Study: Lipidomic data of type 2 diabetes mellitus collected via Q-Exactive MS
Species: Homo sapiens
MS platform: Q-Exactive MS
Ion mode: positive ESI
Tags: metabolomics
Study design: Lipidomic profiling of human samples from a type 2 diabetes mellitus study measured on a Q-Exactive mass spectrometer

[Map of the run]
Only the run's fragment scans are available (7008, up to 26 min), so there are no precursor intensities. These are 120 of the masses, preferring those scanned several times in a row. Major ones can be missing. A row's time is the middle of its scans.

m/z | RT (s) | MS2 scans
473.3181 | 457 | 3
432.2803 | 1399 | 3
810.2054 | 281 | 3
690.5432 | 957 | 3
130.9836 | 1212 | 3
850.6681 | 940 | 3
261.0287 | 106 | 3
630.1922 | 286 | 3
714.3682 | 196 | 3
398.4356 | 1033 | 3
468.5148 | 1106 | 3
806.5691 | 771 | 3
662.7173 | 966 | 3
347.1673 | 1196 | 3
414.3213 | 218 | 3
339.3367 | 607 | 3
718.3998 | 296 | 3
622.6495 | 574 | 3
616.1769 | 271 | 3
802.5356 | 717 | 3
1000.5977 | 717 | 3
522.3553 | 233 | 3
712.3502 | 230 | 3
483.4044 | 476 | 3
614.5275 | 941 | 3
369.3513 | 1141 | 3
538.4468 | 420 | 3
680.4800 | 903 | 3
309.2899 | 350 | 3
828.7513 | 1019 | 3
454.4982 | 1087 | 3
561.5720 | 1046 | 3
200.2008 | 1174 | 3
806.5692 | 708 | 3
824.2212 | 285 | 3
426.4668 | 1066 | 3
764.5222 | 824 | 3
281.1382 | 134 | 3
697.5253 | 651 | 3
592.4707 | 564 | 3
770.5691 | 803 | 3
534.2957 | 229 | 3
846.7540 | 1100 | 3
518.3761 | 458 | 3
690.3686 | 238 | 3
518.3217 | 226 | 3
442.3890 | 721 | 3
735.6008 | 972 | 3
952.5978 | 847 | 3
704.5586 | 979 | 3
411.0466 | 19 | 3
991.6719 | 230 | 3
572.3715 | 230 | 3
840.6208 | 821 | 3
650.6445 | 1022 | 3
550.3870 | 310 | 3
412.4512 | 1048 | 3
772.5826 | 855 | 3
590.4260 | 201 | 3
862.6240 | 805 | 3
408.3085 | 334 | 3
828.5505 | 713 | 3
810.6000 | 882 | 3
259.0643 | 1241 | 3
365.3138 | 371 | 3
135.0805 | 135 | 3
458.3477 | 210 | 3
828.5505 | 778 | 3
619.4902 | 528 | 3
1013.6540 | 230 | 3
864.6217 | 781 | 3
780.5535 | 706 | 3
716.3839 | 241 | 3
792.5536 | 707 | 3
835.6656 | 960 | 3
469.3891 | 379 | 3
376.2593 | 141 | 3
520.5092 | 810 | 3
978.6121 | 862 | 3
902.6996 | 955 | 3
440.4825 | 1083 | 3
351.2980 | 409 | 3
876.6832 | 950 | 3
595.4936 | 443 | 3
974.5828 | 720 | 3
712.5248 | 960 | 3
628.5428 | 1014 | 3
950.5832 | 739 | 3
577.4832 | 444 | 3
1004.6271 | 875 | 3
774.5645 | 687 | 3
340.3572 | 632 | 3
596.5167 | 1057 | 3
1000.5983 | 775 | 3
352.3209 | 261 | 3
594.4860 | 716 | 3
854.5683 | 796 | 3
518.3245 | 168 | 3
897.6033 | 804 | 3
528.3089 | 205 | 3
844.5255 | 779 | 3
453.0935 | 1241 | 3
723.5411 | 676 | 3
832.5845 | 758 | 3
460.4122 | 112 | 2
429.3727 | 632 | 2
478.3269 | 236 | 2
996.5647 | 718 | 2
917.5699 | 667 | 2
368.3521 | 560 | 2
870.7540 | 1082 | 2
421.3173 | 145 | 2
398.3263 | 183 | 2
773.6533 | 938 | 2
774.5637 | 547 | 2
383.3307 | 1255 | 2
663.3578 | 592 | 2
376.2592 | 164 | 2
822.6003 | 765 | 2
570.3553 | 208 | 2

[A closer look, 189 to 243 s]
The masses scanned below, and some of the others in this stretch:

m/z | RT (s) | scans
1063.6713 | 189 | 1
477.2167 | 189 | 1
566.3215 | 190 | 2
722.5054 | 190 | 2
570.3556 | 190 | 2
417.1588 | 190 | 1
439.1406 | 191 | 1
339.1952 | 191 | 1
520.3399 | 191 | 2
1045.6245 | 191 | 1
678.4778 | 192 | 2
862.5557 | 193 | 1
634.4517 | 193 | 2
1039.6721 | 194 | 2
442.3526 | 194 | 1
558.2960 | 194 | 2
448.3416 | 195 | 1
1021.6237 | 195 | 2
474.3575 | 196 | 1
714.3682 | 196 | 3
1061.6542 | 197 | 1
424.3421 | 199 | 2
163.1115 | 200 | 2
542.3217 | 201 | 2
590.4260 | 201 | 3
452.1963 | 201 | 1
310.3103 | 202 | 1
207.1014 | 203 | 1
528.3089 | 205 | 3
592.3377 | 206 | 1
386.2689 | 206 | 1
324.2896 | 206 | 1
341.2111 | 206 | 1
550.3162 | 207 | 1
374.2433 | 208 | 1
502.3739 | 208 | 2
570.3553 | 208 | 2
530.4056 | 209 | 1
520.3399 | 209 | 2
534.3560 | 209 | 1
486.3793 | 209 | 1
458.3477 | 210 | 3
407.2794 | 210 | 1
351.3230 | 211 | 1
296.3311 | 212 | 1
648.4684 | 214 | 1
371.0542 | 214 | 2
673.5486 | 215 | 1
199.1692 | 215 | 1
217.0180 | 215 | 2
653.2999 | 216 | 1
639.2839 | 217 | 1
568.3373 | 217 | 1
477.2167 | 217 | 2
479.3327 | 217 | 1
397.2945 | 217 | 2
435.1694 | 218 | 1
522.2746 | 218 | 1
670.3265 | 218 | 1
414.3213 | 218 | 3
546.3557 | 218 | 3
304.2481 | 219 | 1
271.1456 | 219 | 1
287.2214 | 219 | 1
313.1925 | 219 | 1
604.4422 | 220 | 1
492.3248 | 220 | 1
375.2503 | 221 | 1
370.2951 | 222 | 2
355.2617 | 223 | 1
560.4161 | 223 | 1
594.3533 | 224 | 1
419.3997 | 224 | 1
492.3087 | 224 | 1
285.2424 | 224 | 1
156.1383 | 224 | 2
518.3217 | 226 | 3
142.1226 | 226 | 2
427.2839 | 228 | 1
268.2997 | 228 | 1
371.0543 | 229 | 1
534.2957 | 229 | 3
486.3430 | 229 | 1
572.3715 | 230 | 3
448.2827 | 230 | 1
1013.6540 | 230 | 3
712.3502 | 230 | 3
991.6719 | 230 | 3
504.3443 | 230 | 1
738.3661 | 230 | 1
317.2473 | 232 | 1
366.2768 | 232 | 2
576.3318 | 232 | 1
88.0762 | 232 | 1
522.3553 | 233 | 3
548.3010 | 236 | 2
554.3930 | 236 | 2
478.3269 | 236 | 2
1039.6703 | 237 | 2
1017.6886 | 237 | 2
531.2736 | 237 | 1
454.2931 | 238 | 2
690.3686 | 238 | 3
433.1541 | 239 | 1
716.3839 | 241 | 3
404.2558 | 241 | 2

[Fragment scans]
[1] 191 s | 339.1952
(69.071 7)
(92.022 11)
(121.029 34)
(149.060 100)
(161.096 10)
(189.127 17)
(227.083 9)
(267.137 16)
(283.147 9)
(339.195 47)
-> Composition C22H27O3+; not identified further. Confidence 0.98.
Annotated peaks:
339.195 precursor
189.127 C13H17O+
161.096 C11H13O+
149.060 C9H9O2+
121.029 C7H5O2+
69.071 C5H9+

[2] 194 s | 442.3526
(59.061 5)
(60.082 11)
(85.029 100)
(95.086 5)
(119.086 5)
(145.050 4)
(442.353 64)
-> acylcarnitine; CAR 18:1;O; C25H47NO5; [M+H]+.
Annotated peaks:
442.353 precursor
145.050 C6H9O4+
119.086 C9H11+
95.086 C7H11+
85.029 C4H5O2+
60.082 C3H10N+

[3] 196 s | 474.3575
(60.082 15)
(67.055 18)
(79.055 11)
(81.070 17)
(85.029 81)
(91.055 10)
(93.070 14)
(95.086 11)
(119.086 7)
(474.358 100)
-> Composition C29H48NO4+; not identified further. Confidence 1.00. Class: Fatty Acyls.
Annotated peaks:
474.358 precursor
119.086 C9H11+
95.086 C7H11+
93.070 C7H9+
91.055 C7H7+
85.029 C4H5O2+
81.070 C6H9+
79.055 C6H7+
67.055 C5H7+
60.082 C3H10N+

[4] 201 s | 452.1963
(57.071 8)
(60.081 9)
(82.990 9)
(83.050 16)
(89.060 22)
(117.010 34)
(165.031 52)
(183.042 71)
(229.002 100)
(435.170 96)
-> Ion C19H36NO7P2+, likely [M+NH4]+ of C19H32O7P2; structure open. Confidence 0.88.
Annotated peaks:
435.170 C19H33O7P2+
165.031 C5H10O4P+
89.060 C4H9O2+
83.050 C5H7O+
82.990 H4O3P+
57.071 C4H9+
Candidates for C19H32O7P2 [M+NH4]+, with the chance of each:
CC(C)(C)c1ccc(OP2OCC(CO)(COP(O)O)CO2)c(C(C)(C)C)c1 (in silico) 0.19
none of these 0.81

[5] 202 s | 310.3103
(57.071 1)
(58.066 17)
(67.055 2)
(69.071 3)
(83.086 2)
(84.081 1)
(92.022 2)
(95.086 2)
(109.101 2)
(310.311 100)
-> Composition C20H40NO+; not identified further. Confidence 0.96.
Annotated peaks:
310.311 precursor
109.101 C8H13+
95.086 C7H11+
84.081 C5H10N+
83.086 C6H11+
69.071 C5H9+
67.055 C5H7+
58.066 C3H8N+
57.071 C4H9+

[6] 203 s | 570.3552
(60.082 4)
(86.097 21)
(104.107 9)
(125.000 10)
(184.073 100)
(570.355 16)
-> Composition C30H53NO7P+; not identified further. Confidence 1.00. Class: Glycerophospholipids.
Annotated peaks:
570.355 precursor
184.073 C5H15NO4P+
125.000 C2H6O4P+
104.107 C5H14NO+
86.097 C5H12N+
60.082 C3H10N+

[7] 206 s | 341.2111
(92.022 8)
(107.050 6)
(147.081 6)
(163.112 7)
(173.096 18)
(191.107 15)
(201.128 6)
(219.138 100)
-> Ion C22H29O3+, likely [M+H]+ of C22H28O3; structure open. Confidence 0.96.
Annotated peaks:
219.138 C14H19O2+
201.128 C14H17O+
191.107 C12H15O2+
173.096 C12H13O+
163.112 C11H15O+
147.081 C10H11O+
107.050 C7H7O+

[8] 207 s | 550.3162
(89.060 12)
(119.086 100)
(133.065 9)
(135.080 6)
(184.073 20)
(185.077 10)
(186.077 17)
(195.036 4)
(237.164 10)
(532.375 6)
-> Small ions: 133.065 C9H9O+, 119.086 C9H11+, 89.060 C4H9O2+.

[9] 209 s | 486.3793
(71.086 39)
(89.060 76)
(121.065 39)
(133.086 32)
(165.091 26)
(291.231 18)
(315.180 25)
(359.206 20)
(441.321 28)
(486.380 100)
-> Ion C27H52NO6+, likely [M+NH4]+ of C27H48O6; structure open. Confidence 0.94.
Annotated peaks:
486.380 precursor
315.180 C16H27O6+
165.091 C10H13O2+
121.065 C8H9O+
71.086 C5H11+

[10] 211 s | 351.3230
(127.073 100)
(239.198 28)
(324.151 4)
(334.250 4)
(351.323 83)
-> Ion C19H39N6+, likely [M+H]+ of C19H38N6; structure open. Confidence 0.91. Class: Triazines.
Candidates for C19H38N6 [M+H]+, with the chance of each:
CC(C)(C)CC(C)(C)Nc1nc(N)nc(NC(C)(C)CC(C)(C)C)n1 (in silico) 0.18
CCC(C)(C)C(C)(C)N(c1nc(N)nc(N)n1)C(C)(C)C(C)(C)CC 0.03
none of these 0.79

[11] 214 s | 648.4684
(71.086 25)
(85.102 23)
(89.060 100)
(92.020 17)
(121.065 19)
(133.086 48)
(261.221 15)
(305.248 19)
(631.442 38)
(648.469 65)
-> Level 3: related to the [M+NH4]+ ion of Nonoxynol-9, CCCCCCCCCc1ccc(OCCOCCOCCOCCOCCOCCOCCOCCOCCO)cc1, with +CH2 (+14.0157 Da). Formula C34H62O10, [M+NH4]+. Suggests one more CH2 (methylated form or homolog). The link is tentative.
Annotated peaks:
648.469 precursor
631.442 C34H63O10+
305.248 C20H33O2+
121.065 C8H9O+
85.102 C6H13+
71.086 C5H11+

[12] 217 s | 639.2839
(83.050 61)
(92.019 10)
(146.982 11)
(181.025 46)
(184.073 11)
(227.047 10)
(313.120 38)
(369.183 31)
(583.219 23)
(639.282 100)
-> Small ions: 83.050 C5H7O+.

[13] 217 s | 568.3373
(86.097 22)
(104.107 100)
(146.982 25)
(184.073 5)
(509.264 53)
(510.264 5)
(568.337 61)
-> A weak lead: LPC 20:3, C28H52NO7P, [M+Na]+. Confidence 0.63.
Annotated peaks:
568.337 precursor
509.264 C25H43NaO7P+
146.982 C2H5NaO4P+
104.107 C5H14NO+
86.097 C5H12N+

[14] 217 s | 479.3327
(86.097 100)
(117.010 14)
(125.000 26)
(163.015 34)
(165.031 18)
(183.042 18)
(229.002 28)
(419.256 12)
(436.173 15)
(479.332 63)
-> Small ions: 86.097 C5H12N+.

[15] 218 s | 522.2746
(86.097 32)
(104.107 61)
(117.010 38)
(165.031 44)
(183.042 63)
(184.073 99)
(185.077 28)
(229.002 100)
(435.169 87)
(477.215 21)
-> Small ions: 104.107 C5H14NO+, 86.097 C5H12N+. Possible markers: 104.107 (choline).

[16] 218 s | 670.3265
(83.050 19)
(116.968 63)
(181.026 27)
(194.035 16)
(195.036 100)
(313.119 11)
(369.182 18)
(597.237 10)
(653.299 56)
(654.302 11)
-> Ion C33H54NO9P2+, likely [M+NH4]+ of C33H50O9P2; structure open. Confidence 0.79.
Annotated peaks:
369.182 C19H30O5P+
194.035 C2H14NO5P2+
181.026 C5H10O5P+
83.050 C5H7O+

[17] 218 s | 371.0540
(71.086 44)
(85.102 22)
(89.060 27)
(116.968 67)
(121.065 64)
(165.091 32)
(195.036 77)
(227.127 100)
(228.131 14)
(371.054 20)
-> Reads as metal adduct ion. A better scan would help confirm this. Confidence 0.76.

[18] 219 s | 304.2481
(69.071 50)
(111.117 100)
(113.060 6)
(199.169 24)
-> [M+NH4]+ of C16H30O4, probably 2,2,4-Trimethyl-1,3-pentadienol diisobutyrate, CC(C)C(=O)OCC(C)(C)C(OC(=O)C(C)C)C(C)C. Confidence 0.87. Class: Carboxylic acids and derivatives.
Annotated peaks:
199.169 C12H23O2+
113.060 C6H9O2+
111.117 C8H15+
69.071 C5H9+
Candidates for C16H30O4 [M+NH4]+, with the chance of each:
2,2,4-Trimethyl-1,3-pentadienol diisobutyrate, CC(C)C(=O)OCC(C)(C)C(OC(=O)C(C)C)C(C)C 0.87
(3-butanoyloxy-2,2,4-trimethylpentyl) butanoate, CCCC(=O)OCC(C)(C)C(OC(=O)CCC)C(C)C 0.04
none of these 0.09

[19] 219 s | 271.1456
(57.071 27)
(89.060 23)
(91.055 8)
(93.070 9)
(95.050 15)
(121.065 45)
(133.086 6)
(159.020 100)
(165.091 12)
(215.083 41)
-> Ion C14H24O3P+, likely [M+H]+ of C14H23O3P; structure open. Confidence 0.70.
Annotated peaks:
215.083 C10H16O3P+
159.020 C6H8O3P+
93.070 C7H9+
91.055 C7H7+
57.071 C4H9+

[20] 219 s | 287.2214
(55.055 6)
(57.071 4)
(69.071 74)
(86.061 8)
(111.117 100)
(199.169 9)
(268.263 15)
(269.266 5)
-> Comes out with scan 18, and the two masses fit one molecule, C16H30O4, as [M+NH4]+ there and [M+H]+ here. [M+H]+ of 2,2,4-Trimethyl-1,3-pentadienol diisobutyrate (C16H30O4); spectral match. CC(C)C(=O)OCC(C)(C)C(OC(=O)C(C)C)C(C)C. Compound class: Organic acids and derivatives / Carboxylic acids and derivatives.
Annotated peaks:
111.117 C8H15+
69.071 C5H9+
55.055 C4H7+

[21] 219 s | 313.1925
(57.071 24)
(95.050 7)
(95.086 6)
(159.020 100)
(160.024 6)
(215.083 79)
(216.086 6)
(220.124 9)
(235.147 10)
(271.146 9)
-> Ion C17H30O3P+, likely [M+H]+ of C17H29O3P; structure open. Confidence 0.89. Class: Benzene and substituted derivatives.
Annotated peaks:
271.146 C14H24O3P+
235.147 C11H24O3P+
215.083 C10H16O3P+
159.020 C6H8O3P+
95.086 C7H11+
57.071 C4H9+

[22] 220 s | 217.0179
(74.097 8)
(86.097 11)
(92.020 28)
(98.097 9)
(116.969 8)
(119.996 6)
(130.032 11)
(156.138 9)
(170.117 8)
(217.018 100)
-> No annotation.

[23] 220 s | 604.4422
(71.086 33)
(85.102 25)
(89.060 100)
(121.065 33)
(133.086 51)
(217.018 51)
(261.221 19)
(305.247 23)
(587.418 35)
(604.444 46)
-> Ion C32H62NO9+, likely [M+NH4]+ of C32H58O9; structure open. Confidence 0.96. Class: Phenol ethers.
Annotated peaks:
604.444 precursor
587.418 C32H59O9+
261.221 C18H29O+
121.065 C8H9O+
85.102 C6H13+
71.086 C5H11+
Candidates for C32H58O9 [M+NH4]+, with the chance of each:
CCCCCCCCCCc1ccc(OCCOCCOCCOCCOCCOCCOCCOCCO)cc1 (in silico) 0.19
none of these 0.81

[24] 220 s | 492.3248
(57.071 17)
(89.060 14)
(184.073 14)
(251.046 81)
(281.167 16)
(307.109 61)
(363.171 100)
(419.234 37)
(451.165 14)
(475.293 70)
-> Composition C28H47NO4P+; not identified further.

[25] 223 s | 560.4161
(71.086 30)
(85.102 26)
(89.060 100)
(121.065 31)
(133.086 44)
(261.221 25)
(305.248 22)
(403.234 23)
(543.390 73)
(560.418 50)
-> Ion C30H58NO8+, likely [M+NH4]+ of C30H54O8; structure open. Confidence 0.99.
Annotated peaks:
560.418 precursor
543.390 C30H55O8+
403.234 C20H35O8+
305.248 C20H33O2+
121.065 C8H9O+
85.102 C6H13+
71.086 C5H11+

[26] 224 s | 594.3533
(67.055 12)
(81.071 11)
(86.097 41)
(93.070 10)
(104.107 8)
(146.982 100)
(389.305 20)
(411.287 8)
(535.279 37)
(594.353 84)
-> Lipid LPC 22:4 (C30H54NO7P, [M+Na]+); chains and positions are not fixed. Confidence 0.93.
Annotated peaks:
594.353 precursor
389.305 C23H42NaO3+
146.982 C2H5NaO4P+
104.107 C5H14NO+
93.070 C7H9+
86.097 C5H12N+
81.071 C6H9+
67.055 C5H7+

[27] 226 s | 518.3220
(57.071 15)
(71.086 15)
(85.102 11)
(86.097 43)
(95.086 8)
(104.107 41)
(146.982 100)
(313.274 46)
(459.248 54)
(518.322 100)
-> Probably LPC 16:0, C24H50NO7P, as [M+Na]+. Confidence 0.72.
Annotated peaks:
518.322 precursor
146.982 C2H5NaO4P+
104.107 C5H14NO+
95.086 C7H11+
86.097 C5H12N+
85.102 C6H13+
71.086 C5H11+
57.071 C4H9+

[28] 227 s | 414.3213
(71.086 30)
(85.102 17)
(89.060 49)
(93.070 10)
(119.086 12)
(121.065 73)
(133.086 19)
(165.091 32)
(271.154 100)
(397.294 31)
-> Composition C23H44NO5+; not identified further. Confidence 1.00.
Annotated peaks:
165.091 C10H13O2+
121.065 C8H9O+
119.086 C9H11+
93.070 C7H9+
85.102 C6H13+
71.086 C5H11+

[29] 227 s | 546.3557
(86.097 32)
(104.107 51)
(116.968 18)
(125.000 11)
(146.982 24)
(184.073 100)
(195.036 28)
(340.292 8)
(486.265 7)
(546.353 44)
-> A weak lead: LPC 20:3, C28H52NO7P, [M+H]+. Confidence 0.69.
Annotated peaks:
546.353 precursor
184.073 C5H15NO4P+
125.000 C2H6O4P+
104.107 C5H14NO+
86.097 C5H12N+

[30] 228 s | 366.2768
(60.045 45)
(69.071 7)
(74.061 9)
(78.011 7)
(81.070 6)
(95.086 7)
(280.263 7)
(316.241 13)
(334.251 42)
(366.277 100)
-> Best ion formula, uncertain: C19H41ClNO3+. Confidence 0.72.
Annotated peaks:
366.277 precursor
316.241 C18H35ClNO+
95.086 C7H11+
81.070 C6H9+
78.011 C2H5ClN+
74.061 C3H8NO+
69.071 C5H9+
60.045 C2H6NO+

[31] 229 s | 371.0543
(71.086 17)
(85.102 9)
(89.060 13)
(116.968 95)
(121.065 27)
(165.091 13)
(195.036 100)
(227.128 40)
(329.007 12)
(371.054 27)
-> Reads as metal adduct ion. A better scan would help confirm this. Confidence 0.76.

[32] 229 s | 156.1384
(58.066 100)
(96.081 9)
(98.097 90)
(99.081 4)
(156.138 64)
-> [M+H]+ of C9H17NO; best candidate, uncertain: Triacetonamine, CC1(C)CC(=O)CC(C)(C)N1. Confidence 0.66.
Annotated peaks:
156.138 precursor
99.081 C6H11O+
98.097 C6H12N+
96.081 C6H10N+
58.066 C3H8N+
Candidates for C9H17NO [M+H]+, with the chance of each:
Triacetonamine, CC1(C)CC(=O)CC(C)(C)N1 0.66
none of these 0.34

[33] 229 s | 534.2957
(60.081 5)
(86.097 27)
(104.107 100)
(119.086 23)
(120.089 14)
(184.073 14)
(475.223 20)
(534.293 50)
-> Appears at about the same time as scan 27, and the two masses fit one molecule, C24H50NO7P, as [M+Na]+ there and [M+K]+ here. Going by this scan only: Mass differences fit C3H9N to 475.223. Small ions: 119.086 C9H11+, 104.107 C5H14NO+, 86.097 C5H12N+, 60.081 C3H10N+. Possible markers: 104.107 (choline). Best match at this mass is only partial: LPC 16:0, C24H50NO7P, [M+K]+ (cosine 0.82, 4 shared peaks). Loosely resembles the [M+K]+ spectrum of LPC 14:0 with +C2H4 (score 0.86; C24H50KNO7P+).

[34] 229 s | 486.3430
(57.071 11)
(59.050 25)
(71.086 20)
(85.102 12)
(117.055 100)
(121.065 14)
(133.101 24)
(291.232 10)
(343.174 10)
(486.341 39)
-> Tentatively CCCCCCCCCc1ccc(OCCOCCOCCOCCOCC(=O)OC)cc1 or a related isomer (C26H44O7, [M+NH4]+). Confidence 0.52.
Annotated peaks:
486.341 precursor
133.101 C10H13+
121.065 C8H9O+
117.055 C5H9O3+
85.102 C6H13+
71.086 C5H11+
59.050 C3H7O+
57.071 C4H9+
Candidates for C26H44O7 [M+NH4]+, with the chance of each:
CCCCCCCCCc1ccc(OCCOCCOCCOCCOCC(=O)OC)cc1 0.27
none of these 0.73

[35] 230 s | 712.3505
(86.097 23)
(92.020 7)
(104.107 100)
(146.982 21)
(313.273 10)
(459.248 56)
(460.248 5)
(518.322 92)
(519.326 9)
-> Small ions: 104.107 C5H14NO+, 86.097 C5H12N+. Possible markers: 104.107 (choline).

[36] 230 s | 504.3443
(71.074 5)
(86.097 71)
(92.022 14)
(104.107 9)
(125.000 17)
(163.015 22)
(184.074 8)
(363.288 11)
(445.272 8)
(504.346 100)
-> Best ion formula, uncertain: C26H51NO6P+. Confidence 0.84. Class: Glycerophospholipids.
Annotated peaks:
504.346 precursor
445.272 C23H42O6P+
184.074 C5H15NO4P+
163.015 C5H8O4P+
125.000 C2H6O4P+
104.107 C5H14NO+
86.097 C5H12N+

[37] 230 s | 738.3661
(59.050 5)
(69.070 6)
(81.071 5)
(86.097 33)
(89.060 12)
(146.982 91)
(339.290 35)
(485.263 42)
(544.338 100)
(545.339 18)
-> Small ions: 89.060 C4H9O2+, 86.097 C5H12N+, 81.071 C6H9+, 69.070 C5H9+. Possible markers: 86.097 (leucine or isoleucine immonium).

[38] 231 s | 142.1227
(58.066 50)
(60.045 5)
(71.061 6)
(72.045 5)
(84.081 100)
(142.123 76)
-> Ion C8H16NO+, likely [M+H]+ of C8H15NO; structure open. Confidence 0.72.
Annotated peaks:
142.123 precursor
84.081 C5H10N+
72.045 C3H6NO+
60.045 C2H6NO+
58.066 C3H8N+

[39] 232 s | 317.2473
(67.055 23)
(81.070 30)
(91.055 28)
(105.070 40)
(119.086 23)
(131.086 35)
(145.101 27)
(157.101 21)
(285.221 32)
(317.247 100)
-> Composition C21H33O2+; not identified further. Confidence 1.00.
Annotated peaks:
317.247 precursor
157.101 C12H13+
145.101 C11H13+
131.086 C10H11+
119.086 C9H11+
105.070 C8H9+
91.055 C7H7+
81.070 C6H9+
67.055 C5H7+

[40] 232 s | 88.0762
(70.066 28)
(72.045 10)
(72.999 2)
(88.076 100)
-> Composition C4H10NO+; not identified further. Confidence 0.92.
Annotated peaks:
88.076 precursor
72.045 C3H6NO+
70.066 C4H8N+
Candidates, with the chance of each:
Diethanolamine, OCCNCCO as [M+H-H2O]+ 0.28
1,2-dimethylaziridin-2-ol, CN1CC1(C)O as [M+H]+ 0.05
2-(1-Aziridinyl)ethanol, OCCN1CC1 as [M+H]+ 0.04
none of these 0.63

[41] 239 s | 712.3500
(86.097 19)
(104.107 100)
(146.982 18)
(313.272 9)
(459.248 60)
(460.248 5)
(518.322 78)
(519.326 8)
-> Small ions: 104.107 C5H14NO+, 86.097 C5H12N+. Possible markers: 104.107 (choline), 86.097 (leucine or isoleucine immonium).

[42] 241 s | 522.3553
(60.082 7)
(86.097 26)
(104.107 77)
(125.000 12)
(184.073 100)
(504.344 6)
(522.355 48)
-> [M+H]+ of LPC 18:1, C26H52NO7P (rule-based lipid annotation).
Annotated peaks:
522.355 precursor
184.073 C5H15NO4P+
125.000 C2H6O4P+
104.107 C5H14NO+
86.097 C5H12N+
60.082 C3H10N+

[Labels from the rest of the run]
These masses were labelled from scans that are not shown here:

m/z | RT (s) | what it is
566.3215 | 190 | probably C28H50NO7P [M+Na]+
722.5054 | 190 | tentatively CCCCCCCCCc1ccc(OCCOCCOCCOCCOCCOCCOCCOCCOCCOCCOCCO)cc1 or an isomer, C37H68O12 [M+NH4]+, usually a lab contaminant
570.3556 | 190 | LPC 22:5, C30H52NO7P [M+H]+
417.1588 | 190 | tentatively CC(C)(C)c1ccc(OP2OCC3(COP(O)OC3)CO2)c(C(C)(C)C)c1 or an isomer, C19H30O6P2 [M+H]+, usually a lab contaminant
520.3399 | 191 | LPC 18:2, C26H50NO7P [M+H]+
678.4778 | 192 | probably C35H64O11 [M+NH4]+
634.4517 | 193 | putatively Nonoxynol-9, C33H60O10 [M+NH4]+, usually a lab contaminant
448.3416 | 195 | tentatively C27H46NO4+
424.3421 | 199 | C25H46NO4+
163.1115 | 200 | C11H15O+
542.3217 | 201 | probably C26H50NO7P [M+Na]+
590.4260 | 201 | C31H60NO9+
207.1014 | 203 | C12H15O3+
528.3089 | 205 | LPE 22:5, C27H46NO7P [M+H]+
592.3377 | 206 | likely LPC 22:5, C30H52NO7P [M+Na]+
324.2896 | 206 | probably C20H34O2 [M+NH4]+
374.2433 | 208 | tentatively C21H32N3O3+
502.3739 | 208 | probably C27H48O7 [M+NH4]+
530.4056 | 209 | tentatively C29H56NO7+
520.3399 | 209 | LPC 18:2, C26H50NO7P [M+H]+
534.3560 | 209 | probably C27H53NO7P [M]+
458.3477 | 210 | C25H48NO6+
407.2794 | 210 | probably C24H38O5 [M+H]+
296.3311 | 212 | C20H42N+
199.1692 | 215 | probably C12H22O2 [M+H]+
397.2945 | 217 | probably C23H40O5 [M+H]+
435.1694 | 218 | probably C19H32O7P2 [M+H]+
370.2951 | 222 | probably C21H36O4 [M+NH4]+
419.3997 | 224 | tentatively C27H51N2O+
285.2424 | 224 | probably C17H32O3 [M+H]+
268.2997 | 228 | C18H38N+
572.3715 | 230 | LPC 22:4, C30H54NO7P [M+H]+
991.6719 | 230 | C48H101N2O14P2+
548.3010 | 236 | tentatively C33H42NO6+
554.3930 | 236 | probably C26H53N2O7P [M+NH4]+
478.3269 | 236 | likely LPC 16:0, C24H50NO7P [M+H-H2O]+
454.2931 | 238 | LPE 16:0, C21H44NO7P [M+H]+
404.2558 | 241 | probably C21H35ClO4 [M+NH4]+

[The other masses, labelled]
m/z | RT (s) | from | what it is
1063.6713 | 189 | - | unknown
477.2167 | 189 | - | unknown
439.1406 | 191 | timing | probably [M+Na]+ of the molecule that gives 417.1588 (C19H30O6P2), usually a lab contaminant
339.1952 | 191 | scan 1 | C22H27O3+
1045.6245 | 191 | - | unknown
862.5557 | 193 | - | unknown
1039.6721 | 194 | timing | probably [2M+H]+ of the molecule that gives 520.3399 (LPC 18:2)
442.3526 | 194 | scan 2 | CAR 18:1;O, C25H47NO5 [M+H]+
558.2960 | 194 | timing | probably [M+K]+ of the molecule that gives 520.3399 (LPC 18:2)
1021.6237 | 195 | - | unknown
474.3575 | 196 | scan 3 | C29H48NO4+
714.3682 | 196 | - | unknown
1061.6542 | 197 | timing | probably [2M+Na]+ of the molecule that gives 542.3217 (C26H50NO7P)
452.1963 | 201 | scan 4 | probably C19H32O7P2 [M+NH4]+
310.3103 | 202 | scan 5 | C20H40NO+
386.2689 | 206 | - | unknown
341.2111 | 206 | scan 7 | probably C22H28O3 [M+H]+
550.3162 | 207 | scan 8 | unknown
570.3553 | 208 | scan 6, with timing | probably [M+H]+ of the molecule that gives 592.3377 (likely LPC 22:5)
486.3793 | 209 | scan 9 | probably C27H48O6 [M+NH4]+
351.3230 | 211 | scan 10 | probably C19H38N6 [M+H]+
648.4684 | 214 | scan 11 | probably C34H62O10 [M+NH4]+
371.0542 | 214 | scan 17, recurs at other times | probably a metal adduct ion (perhaps background, or a peak's tail)
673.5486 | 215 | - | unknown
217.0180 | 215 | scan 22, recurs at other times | unknown (perhaps background, or a peak's tail)
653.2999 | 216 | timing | probably [M+H]+ of the molecule that gives 670.3265 (C33H50O9P2)
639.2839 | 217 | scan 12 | unknown
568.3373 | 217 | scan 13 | tentatively LPC 20:3, C28H52NO7P [M+Na]+
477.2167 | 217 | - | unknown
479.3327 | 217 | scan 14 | unknown
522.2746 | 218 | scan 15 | unknown
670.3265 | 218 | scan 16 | probably C33H50O9P2 [M+NH4]+
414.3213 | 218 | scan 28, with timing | probably [M+NH4]+ of the molecule that gives 397.2945 (C23H40O5)
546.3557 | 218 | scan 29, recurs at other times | tentatively LPC 20:3, C28H52NO7P [M+H]+ (perhaps background, or a peak's tail)
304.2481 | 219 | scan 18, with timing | probably [M+NH4]+ of the molecule that gives 287.2214 (C16H30O4), usually a lab contaminant
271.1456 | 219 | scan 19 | probably C14H23O3P [M+H]+
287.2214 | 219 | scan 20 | putatively 2,2,4-Trimethyl-1,3-pentadienol diisobutyrate, C16H30O4 [M+H]+, usually a lab contaminant
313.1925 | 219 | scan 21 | probably C17H29O3P [M+H]+
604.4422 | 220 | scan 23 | probably C32H58O9 [M+NH4]+
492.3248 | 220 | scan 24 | probably C28H47NO4P+
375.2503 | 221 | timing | probably [M+Na]+ of the molecule that gives 370.2951 (C21H36O4)
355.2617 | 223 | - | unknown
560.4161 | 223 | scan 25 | probably C30H54O8 [M+NH4]+
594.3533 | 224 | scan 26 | LPC 22:4, C30H54NO7P [M+Na]+
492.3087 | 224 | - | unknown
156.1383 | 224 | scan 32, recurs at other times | tentatively Triacetonamine, C9H17NO [M+H]+, usually a lab contaminant (perhaps background, or a peak's tail)
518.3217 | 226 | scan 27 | likely LPC 16:0, C24H50NO7P [M+Na]+
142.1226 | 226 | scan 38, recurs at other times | probably C8H15NO [M+H]+ (perhaps background, or a peak's tail)
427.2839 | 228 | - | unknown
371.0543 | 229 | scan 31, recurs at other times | probably a metal adduct ion (perhaps background, or a peak's tail)
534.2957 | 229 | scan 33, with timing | probably [M+K]+ of the molecule that gives 518.3217 (likely LPC 16:0)
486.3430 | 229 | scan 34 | tentatively CCCCCCCCCc1ccc(OCCOCCOCCOCCOCC(=O)OC)cc1 or an isomer, C26H44O7 [M+NH4]+, usually a lab contaminant
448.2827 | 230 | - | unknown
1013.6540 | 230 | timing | probably [2M+Na]+ of the molecule that gives 518.3217 (likely LPC 16:0)
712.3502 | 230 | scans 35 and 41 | unknown
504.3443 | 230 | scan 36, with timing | probably [M+H-H2O]+ of the molecule that gives 522.3553 (LPC 18:1)
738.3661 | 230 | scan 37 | unknown
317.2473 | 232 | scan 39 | C21H33O2+
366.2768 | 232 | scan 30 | tentatively C19H41ClNO3+
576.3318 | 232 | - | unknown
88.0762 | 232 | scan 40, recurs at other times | C4H10NO+ (perhaps background, or a peak's tail)
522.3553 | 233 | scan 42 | LPC 18:1, C26H52NO7P [M+H]+
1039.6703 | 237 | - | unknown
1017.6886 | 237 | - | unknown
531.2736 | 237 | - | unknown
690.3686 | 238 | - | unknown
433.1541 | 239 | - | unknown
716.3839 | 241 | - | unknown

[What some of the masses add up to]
- At 190 s, 2 masses probably come from one molecule, tentatively CC(C)(C)c1ccc(OP2OCC3(COP(O)OC3)CO2)c(C(C)(C)C)c1 or an isomer (C19H30O6P2), usually a lab contaminant: 417.1588 [M+H]+ and 439.1406 [M+Na]+.
- At 191 s, 3 masses probably come from one molecule, LPC 18:2 (C26H50NO7P): 520.3399 [M+H]+, 558.2960 [M+K]+ and 1039.6721 [2M+H]+.
- At 201 s, 2 masses probably come from one molecule, C26H50NO7P: 542.3217 [M+Na]+ and 1061.6542 [2M+Na]+.
- At 206 s, 2 masses probably come from one molecule, likely LPC 22:5 (C30H52NO7P): 592.3377 [M+Na]+ and 570.3553 [M+H]+.
- At 217 s, 2 masses probably come from one molecule, C23H40O5: 397.2945 [M+H]+ and 414.3213 [M+NH4]+.
- At 218 s, 2 masses probably come from one molecule, C33H50O9P2: 670.3265 [M+NH4]+ and 653.2999 [M+H]+.
- At 219 s, 2 masses probably come from one molecule, putatively 2,2,4-Trimethyl-1,3-pentadienol diisobutyrate (C16H30O4), usually a lab contaminant: 287.2214 [M+H]+ and 304.2481 [M+NH4]+.
- At 222 s, 2 masses probably come from one molecule, C21H36O4: 370.2951 [M+NH4]+ and 375.2503 [M+Na]+.
- At 226 s, 3 masses probably come from one molecule, likely LPC 16:0 (C24H50NO7P): 518.3217 [M+Na]+, 534.2957 [M+K]+ and 1013.6540 [2M+Na]+.
- At 233 s, 2 masses probably come from one molecule, LPC 18:1 (C26H52NO7P): 522.3553 [M+H]+ and 504.3443 [M+H-H2O]+.